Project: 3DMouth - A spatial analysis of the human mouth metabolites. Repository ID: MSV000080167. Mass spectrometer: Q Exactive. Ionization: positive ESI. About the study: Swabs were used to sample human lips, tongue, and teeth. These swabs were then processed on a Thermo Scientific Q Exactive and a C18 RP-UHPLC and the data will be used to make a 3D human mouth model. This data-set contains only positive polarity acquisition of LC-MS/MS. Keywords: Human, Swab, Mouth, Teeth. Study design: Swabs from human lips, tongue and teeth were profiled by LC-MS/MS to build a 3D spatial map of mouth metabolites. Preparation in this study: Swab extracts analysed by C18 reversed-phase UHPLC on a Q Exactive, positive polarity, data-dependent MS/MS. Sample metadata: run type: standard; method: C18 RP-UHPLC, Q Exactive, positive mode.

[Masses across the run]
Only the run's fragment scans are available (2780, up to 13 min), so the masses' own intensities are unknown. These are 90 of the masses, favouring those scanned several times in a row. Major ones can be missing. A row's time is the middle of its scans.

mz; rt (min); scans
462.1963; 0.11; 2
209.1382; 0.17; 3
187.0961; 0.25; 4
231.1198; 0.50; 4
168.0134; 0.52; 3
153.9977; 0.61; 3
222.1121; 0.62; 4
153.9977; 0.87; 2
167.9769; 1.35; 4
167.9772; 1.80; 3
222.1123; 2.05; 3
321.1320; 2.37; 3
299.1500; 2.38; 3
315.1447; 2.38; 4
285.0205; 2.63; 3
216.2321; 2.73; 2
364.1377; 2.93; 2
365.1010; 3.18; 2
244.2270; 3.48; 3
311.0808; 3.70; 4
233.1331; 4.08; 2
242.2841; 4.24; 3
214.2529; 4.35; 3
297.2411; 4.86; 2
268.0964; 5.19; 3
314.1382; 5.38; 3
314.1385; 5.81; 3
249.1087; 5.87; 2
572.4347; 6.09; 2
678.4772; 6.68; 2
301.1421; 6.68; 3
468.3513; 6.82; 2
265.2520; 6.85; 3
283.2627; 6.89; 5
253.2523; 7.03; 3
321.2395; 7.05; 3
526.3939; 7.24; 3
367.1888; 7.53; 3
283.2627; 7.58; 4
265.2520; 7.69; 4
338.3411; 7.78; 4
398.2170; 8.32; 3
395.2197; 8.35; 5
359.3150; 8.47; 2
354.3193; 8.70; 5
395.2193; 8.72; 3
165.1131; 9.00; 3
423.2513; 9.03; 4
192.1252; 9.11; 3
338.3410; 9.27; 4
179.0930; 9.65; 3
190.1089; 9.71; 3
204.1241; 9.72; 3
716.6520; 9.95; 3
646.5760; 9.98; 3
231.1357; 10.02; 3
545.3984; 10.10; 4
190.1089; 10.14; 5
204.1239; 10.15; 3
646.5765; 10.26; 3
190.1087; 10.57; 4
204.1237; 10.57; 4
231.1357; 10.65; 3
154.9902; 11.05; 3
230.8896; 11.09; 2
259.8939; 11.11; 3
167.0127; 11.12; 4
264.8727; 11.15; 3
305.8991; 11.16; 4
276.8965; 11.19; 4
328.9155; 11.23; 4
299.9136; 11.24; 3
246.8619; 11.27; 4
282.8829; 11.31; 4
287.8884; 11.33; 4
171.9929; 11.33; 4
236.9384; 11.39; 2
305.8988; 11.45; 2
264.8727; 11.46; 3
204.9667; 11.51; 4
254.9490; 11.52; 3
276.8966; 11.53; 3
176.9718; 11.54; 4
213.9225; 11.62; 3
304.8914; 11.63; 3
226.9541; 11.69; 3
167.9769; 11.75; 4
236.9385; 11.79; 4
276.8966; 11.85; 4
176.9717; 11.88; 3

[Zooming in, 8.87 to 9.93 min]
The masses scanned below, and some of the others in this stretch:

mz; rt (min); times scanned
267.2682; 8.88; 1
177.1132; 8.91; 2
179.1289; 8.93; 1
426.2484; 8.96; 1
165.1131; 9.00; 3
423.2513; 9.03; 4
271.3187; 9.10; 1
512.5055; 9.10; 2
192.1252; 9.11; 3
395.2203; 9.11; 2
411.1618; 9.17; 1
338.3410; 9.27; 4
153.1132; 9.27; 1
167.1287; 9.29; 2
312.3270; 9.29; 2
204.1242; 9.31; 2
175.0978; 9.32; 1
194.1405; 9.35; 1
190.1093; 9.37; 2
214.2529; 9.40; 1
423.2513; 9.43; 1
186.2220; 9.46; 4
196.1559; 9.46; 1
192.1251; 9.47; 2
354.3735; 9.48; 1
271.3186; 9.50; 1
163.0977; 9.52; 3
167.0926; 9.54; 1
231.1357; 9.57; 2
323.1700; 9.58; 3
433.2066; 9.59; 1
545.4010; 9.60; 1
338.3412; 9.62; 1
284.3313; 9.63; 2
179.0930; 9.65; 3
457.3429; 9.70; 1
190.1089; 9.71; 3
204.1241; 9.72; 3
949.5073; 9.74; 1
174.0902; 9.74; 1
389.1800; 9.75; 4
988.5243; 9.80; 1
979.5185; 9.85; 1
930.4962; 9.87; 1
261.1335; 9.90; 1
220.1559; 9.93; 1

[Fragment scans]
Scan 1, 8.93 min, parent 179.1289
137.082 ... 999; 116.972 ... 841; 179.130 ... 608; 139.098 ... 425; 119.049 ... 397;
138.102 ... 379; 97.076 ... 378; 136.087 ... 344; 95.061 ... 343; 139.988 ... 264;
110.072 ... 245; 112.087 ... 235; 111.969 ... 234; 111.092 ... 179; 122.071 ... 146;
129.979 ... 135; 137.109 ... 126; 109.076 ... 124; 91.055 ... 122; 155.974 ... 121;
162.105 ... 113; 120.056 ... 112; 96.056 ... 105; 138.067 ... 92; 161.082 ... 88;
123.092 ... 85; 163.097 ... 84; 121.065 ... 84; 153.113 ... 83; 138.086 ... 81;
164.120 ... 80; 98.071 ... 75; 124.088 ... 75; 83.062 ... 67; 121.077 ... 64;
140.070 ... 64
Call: Assigned product ions: 139.098 C6H11N4+, 138.102 C7H12N3+, 137.082 C6H9N4+, 97.076 C5H9N2+. Ion formula C9H15N4+; adduct and structure open. (p = 1.00)

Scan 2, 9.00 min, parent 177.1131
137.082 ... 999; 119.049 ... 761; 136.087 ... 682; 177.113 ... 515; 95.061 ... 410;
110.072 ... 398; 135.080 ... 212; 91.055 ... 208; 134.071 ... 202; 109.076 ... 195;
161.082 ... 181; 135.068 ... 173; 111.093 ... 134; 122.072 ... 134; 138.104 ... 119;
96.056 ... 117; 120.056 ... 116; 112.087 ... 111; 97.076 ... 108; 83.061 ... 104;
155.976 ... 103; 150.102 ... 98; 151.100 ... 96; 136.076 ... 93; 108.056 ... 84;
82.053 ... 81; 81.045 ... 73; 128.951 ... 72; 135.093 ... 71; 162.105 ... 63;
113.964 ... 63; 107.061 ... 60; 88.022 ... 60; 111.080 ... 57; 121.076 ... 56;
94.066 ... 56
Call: Fragments: 137.082 C6H9N4+, 136.087 C7H10N3+, 134.071 C7H8N3+, 110.072 C5H8N3+, 95.061 C5H7N2+, 91.055 C7H7+. Best ion formula, uncertain: C9H13N4+. (p = 0.85)

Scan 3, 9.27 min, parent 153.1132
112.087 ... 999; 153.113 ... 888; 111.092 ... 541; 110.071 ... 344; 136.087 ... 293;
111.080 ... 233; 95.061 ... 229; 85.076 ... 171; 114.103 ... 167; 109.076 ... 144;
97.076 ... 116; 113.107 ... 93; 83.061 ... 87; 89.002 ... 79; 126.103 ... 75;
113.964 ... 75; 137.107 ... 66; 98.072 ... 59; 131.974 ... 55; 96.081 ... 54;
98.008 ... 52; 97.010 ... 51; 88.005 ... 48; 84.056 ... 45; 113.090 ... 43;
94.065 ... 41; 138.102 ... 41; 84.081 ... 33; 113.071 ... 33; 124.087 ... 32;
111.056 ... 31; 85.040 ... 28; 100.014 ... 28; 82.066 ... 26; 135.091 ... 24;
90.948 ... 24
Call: Fragment formulas: 112.087 C5H10N3+, 111.092 C6H11N2+. Ion formula C7H13N4+; adduct and structure open. (p = 1.00)

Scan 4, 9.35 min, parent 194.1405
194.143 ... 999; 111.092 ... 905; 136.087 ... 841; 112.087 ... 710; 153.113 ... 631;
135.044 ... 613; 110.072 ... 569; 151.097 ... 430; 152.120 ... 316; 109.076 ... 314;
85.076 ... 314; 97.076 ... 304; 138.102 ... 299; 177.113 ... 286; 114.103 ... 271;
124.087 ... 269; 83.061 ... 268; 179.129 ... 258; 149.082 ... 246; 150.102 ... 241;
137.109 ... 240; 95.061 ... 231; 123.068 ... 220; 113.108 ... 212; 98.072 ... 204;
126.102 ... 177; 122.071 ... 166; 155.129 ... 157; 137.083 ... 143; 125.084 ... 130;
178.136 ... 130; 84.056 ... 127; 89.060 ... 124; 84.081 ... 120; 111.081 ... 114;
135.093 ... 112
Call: Ion formula C9H16N5+; adduct and structure open. (p = 1.00)

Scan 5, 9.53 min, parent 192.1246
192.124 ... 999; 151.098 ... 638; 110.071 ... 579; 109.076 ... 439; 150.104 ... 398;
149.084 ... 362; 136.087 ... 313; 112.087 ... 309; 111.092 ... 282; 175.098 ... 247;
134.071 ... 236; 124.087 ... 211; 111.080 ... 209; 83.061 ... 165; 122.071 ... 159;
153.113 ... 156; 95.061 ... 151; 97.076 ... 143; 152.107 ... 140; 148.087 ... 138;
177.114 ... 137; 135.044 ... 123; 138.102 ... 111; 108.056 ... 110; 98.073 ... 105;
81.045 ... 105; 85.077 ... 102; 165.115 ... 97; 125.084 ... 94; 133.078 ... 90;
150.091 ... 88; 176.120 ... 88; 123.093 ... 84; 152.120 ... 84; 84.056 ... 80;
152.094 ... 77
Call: Fragments: 151.098 C7H11N4+, 110.071 C5H8N3+. Ion formula C9H14N5+; adduct and structure open. (p = 0.96)

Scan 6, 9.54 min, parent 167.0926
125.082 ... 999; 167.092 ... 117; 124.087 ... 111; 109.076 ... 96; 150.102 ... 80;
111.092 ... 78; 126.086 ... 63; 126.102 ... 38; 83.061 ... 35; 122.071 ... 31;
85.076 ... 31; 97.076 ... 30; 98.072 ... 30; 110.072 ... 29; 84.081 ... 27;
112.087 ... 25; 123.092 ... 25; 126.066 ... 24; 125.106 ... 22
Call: Assigned ions: 125.082 C5H9N4+, 124.087 C6H10N3+, 111.092 C6H11N2+, 109.076 C6H9N2+. C7H11N4O+; most likely C7H10N4O as [M+H]+. No structure assigned. (p = 0.94). Class: Organonitrogen compounds.
Chance of each structure for C7H10N4O [M+H]+:
  CC(=O)Nc1nc(C)nc(C)n1 (in silico) (6%)
  CC(=O)Nc1nnc(C)c(C)n1 (in silico) (5%)
  N-[6-(methylamino)pyrimidin-4-yl]acetamide, CNc1cc(NC(C)=O)ncn1 (4%)
  something else (85%)

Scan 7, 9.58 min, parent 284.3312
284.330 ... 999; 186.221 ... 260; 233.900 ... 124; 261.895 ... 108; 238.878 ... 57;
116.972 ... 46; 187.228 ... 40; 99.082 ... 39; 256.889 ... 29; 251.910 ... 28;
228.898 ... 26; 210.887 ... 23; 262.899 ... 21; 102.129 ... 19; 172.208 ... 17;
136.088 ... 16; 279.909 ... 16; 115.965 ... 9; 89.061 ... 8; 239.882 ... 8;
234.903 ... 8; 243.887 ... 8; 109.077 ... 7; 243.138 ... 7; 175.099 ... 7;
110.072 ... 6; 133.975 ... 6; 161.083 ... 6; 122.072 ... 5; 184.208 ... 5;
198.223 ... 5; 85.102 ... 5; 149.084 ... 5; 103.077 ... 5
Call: Best ion formula, uncertain: C19H42N+. This scan alone may not settle the call.

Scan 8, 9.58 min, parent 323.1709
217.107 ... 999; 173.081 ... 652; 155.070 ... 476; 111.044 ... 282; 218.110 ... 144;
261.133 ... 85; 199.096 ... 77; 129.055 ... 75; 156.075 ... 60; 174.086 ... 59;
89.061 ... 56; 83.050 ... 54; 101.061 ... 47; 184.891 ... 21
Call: Ion formula C14H27O8+; adduct and structure open. (p = 0.95) Class: Fatty Acyls. This scan alone may not settle the call.

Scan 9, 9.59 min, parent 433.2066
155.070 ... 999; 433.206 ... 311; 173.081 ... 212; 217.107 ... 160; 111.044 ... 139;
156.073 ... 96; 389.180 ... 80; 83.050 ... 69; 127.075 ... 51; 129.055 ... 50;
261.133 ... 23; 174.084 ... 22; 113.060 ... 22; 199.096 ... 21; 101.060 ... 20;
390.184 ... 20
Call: Assigned ions: 389.180 C18H29O9+, 217.107 C10H17O5+, 173.081 C8H13O4+, 111.044 C6H7O2+. Tentatively 1,4,7,14,17,20-hexaoxacyclohexacosane-8,13,21,26-tetrone, O=C1CCCCC(=O)OCCOCCOC(=O)CCCCC(=O)OCCOCCO1 (C20H32O10, [M+H]+). (p = 0.67). Class: Carboxylic acids and derivatives.
Chance of each structure for C20H32O10 [M+H]+:
  1,4,7,14,17,20-hexaoxacyclohexacosane-8,13,21,26-tetrone, O=C1CCCCC(=O)OCCOCCOC(=O)CCCCC(=O)OCCOCCO1 (67%)
  something else (33%)

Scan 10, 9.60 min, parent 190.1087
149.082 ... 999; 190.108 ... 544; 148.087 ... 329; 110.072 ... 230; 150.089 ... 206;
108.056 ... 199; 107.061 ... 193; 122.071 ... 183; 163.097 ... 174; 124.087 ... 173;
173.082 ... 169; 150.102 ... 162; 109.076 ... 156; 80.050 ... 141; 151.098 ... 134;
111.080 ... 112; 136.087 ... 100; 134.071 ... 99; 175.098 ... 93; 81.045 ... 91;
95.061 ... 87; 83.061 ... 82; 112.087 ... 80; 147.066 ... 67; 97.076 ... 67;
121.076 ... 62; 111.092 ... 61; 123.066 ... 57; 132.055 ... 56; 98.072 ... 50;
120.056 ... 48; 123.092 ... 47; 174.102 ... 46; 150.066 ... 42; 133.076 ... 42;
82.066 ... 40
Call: Assigned ions: 149.082 C7H9N4+, 148.087 C8H10N3+. Ion formula C9H12N5+; adduct and structure open. (p = 0.97)

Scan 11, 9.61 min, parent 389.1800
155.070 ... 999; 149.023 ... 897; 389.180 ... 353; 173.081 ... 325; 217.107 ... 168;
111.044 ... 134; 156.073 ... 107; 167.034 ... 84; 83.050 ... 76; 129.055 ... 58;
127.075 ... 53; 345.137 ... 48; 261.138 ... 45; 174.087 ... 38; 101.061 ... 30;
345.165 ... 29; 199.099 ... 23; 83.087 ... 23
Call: Peaks explained: 217.107 C10H17O5+, 173.081 C8H13O4+, 149.023 C8H5O3+. Tentatively 1,4,7,14,17-pentaoxacyclotricosane-8,13,18,23-tetrone, O=C1CCCCC(=O)OCCOC(=O)CCCCC(=O)OCCOCCO1 (C18H28O9, [M+H]+). (p = 0.65).
Chance of each structure for C18H28O9 [M+H]+:
  1,4,7,14,17-pentaoxacyclotricosane-8,13,18,23-tetrone, O=C1CCCCC(=O)OCCOC(=O)CCCCC(=O)OCCOCCO1 (65%)
  something else (35%)

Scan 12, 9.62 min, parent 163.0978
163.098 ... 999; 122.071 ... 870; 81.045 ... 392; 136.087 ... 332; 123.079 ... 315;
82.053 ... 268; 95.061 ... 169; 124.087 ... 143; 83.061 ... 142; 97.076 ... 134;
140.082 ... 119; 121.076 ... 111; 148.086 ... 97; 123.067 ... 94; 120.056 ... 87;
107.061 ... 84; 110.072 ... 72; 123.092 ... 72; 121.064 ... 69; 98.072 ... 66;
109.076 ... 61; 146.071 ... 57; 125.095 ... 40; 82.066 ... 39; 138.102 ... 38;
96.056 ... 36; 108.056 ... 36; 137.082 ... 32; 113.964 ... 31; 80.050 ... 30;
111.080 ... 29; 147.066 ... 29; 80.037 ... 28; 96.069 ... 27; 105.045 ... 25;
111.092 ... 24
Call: Fragments: 122.071 C6H8N3+, 81.045 C4H5N2+. Ion formula C8H11N4+; adduct and structure open. (p = 1.00)

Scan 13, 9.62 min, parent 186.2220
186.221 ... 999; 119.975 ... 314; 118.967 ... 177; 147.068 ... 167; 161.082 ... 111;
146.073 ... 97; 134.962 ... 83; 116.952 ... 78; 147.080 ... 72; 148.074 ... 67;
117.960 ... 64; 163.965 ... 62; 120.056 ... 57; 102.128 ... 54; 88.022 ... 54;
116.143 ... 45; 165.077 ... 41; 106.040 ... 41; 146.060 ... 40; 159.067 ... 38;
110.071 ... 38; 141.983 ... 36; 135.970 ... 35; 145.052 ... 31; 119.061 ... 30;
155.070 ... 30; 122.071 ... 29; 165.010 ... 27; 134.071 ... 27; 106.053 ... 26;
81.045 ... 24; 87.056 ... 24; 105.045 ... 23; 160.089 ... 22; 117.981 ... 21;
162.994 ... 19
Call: Fragment formulas: 116.143 C7H18N+, 102.128 C6H16N+. Best ion formula, uncertain: C12H28N+. May be an in-source fragment.

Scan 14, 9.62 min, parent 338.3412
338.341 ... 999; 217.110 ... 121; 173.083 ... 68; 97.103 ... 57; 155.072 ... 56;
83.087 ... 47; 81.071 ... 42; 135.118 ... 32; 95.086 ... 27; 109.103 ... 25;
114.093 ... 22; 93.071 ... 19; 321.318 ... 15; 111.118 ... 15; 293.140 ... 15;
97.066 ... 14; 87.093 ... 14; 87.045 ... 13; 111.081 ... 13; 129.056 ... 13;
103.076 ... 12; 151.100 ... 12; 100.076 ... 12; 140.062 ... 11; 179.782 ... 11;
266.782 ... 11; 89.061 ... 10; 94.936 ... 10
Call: Losses from the precursor: NH3 to 321.318. C22H44NO+; most likely C22H43NO as [M+H]+. No structure assigned. This scan alone may not settle the call. (p = 0.85)

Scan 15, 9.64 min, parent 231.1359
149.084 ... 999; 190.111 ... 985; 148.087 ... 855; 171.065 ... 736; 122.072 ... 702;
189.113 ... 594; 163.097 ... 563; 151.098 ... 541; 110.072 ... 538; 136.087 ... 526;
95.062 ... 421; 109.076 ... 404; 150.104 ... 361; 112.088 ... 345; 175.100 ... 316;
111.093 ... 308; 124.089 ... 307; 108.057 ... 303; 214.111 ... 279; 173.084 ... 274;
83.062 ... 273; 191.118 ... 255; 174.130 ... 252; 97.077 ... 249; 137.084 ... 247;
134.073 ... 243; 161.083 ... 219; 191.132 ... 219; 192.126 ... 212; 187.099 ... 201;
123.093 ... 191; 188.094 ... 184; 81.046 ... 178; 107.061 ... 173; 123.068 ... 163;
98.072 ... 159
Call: Losses from the precursor: NH3 to 214.111. Formula candidates: C11H15N6+, score 0.68. Under C11H15N6+: assigned product ions: 190.111 C9H12N5+, 189.113 C10H13N4+, 171.065 C9H7N4+, 149.084 C7H9N4+, 148.087 C8H10N3+, 122.072 C6H8N3+.

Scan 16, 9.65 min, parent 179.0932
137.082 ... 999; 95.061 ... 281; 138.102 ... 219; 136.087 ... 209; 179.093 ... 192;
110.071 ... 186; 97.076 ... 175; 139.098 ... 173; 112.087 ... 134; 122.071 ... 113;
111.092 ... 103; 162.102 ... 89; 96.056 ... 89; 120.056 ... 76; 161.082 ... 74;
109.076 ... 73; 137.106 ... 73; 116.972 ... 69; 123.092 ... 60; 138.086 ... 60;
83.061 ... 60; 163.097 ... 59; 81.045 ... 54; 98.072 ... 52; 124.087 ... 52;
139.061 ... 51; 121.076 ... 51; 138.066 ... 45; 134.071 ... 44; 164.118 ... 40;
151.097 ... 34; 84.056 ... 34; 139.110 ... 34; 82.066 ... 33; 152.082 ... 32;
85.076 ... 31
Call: Losses from the precursor: C2H2O to 137.082, HNCO to 136.087. Peaks explained: 137.082 C6H9N4+, 136.087 C7H10N3+, 112.087 C5H10N3+, 110.071 C5H8N3+, 97.076 C5H9N2+, 95.061 C5H7N2+. C8H11N4O+; most likely C8H10N4O as [M+H]+. No structure assigned. (p = 0.85)

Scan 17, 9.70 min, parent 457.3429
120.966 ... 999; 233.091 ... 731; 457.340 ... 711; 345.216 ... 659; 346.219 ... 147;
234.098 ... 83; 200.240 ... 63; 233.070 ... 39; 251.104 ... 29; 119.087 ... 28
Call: Fragment formulas: 345.216 C16H35NaO4P+, 233.091 C8H19NaO4P+. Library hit: Tris(2-ethylhexyl)phosphate; C24H51O4P; [M+Na]+; CCCCC(CC)COP(=O)(OCC(CC)CCCC)OCC(CC)CCCC. Regioisomers cannot be ruled out by MS2.

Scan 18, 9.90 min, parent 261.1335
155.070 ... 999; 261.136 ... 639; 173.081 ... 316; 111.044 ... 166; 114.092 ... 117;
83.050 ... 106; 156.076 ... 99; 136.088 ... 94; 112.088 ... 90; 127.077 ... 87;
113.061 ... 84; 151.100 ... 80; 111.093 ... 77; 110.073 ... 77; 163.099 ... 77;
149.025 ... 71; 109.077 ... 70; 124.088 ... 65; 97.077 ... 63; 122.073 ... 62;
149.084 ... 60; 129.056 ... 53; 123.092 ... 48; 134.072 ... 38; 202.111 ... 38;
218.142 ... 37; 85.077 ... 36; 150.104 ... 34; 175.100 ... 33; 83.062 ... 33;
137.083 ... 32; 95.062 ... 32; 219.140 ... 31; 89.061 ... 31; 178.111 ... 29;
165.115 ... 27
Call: Likely magnesium adduct ion: MgC12H19N3O2+. (p = 0.65)

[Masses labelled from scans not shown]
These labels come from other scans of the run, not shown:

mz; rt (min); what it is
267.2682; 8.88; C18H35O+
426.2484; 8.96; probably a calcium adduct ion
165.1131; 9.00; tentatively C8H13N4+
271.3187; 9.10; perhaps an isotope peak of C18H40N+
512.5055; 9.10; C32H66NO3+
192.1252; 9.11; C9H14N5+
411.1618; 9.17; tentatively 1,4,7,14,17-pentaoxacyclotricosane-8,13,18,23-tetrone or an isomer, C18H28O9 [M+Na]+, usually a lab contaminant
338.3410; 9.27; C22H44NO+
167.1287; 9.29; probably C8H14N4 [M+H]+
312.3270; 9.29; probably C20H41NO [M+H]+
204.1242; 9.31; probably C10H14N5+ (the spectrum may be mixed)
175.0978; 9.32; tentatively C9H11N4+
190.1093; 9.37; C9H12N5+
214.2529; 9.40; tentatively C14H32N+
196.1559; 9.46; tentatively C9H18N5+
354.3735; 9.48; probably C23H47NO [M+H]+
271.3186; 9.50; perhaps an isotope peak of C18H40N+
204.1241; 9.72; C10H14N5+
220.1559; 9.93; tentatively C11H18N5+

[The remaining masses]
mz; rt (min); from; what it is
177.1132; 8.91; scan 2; tentatively C9H13N4+
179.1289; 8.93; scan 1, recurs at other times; C9H15N4+ (perhaps background, or a peak's tail)
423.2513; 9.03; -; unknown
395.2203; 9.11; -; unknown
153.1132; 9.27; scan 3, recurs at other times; C7H13N4+ (perhaps background, or a peak's tail)
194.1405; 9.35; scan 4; C9H16N5+
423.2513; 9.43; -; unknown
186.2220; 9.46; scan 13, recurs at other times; tentatively C12H28N+ (perhaps background, or a peak's tail)
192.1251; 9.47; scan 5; C9H14N5+
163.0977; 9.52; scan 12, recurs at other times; C8H11N4+ (perhaps background, or a peak's tail)
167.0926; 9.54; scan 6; probably C7H10N4O [M+H]+
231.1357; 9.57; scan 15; unknown
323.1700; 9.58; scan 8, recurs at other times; probably C14H27O8+ (perhaps background, or a peak's tail)
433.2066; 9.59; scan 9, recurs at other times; tentatively 1,4,7,14,17,20-hexaoxacyclohexacosane-8,13,21,26-tetrone, C20H32O10 [M+H]+, usually a lab contaminant (perhaps background, or a peak's tail)
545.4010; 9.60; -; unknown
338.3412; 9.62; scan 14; probably C22H43NO [M+H]+
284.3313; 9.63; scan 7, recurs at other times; tentatively C19H42N+ (perhaps background, or a peak's tail)
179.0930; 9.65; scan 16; probably C8H10N4O [M+H]+
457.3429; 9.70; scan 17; putatively Tris(2-ethylhexyl)phosphate, C24H51O4P [M+Na]+, usually a lab contaminant
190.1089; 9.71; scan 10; C9H12N5+
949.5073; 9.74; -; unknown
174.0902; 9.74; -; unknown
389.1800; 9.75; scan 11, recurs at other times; tentatively 1,4,7,14,17-pentaoxacyclotricosane-8,13,18,23-tetrone, C18H28O9 [M+H]+, usually a lab contaminant (perhaps background, or a peak's tail)
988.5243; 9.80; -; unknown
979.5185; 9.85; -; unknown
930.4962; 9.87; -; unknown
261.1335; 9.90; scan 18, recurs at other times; probably a magnesium adduct ion (perhaps background, or a peak's tail)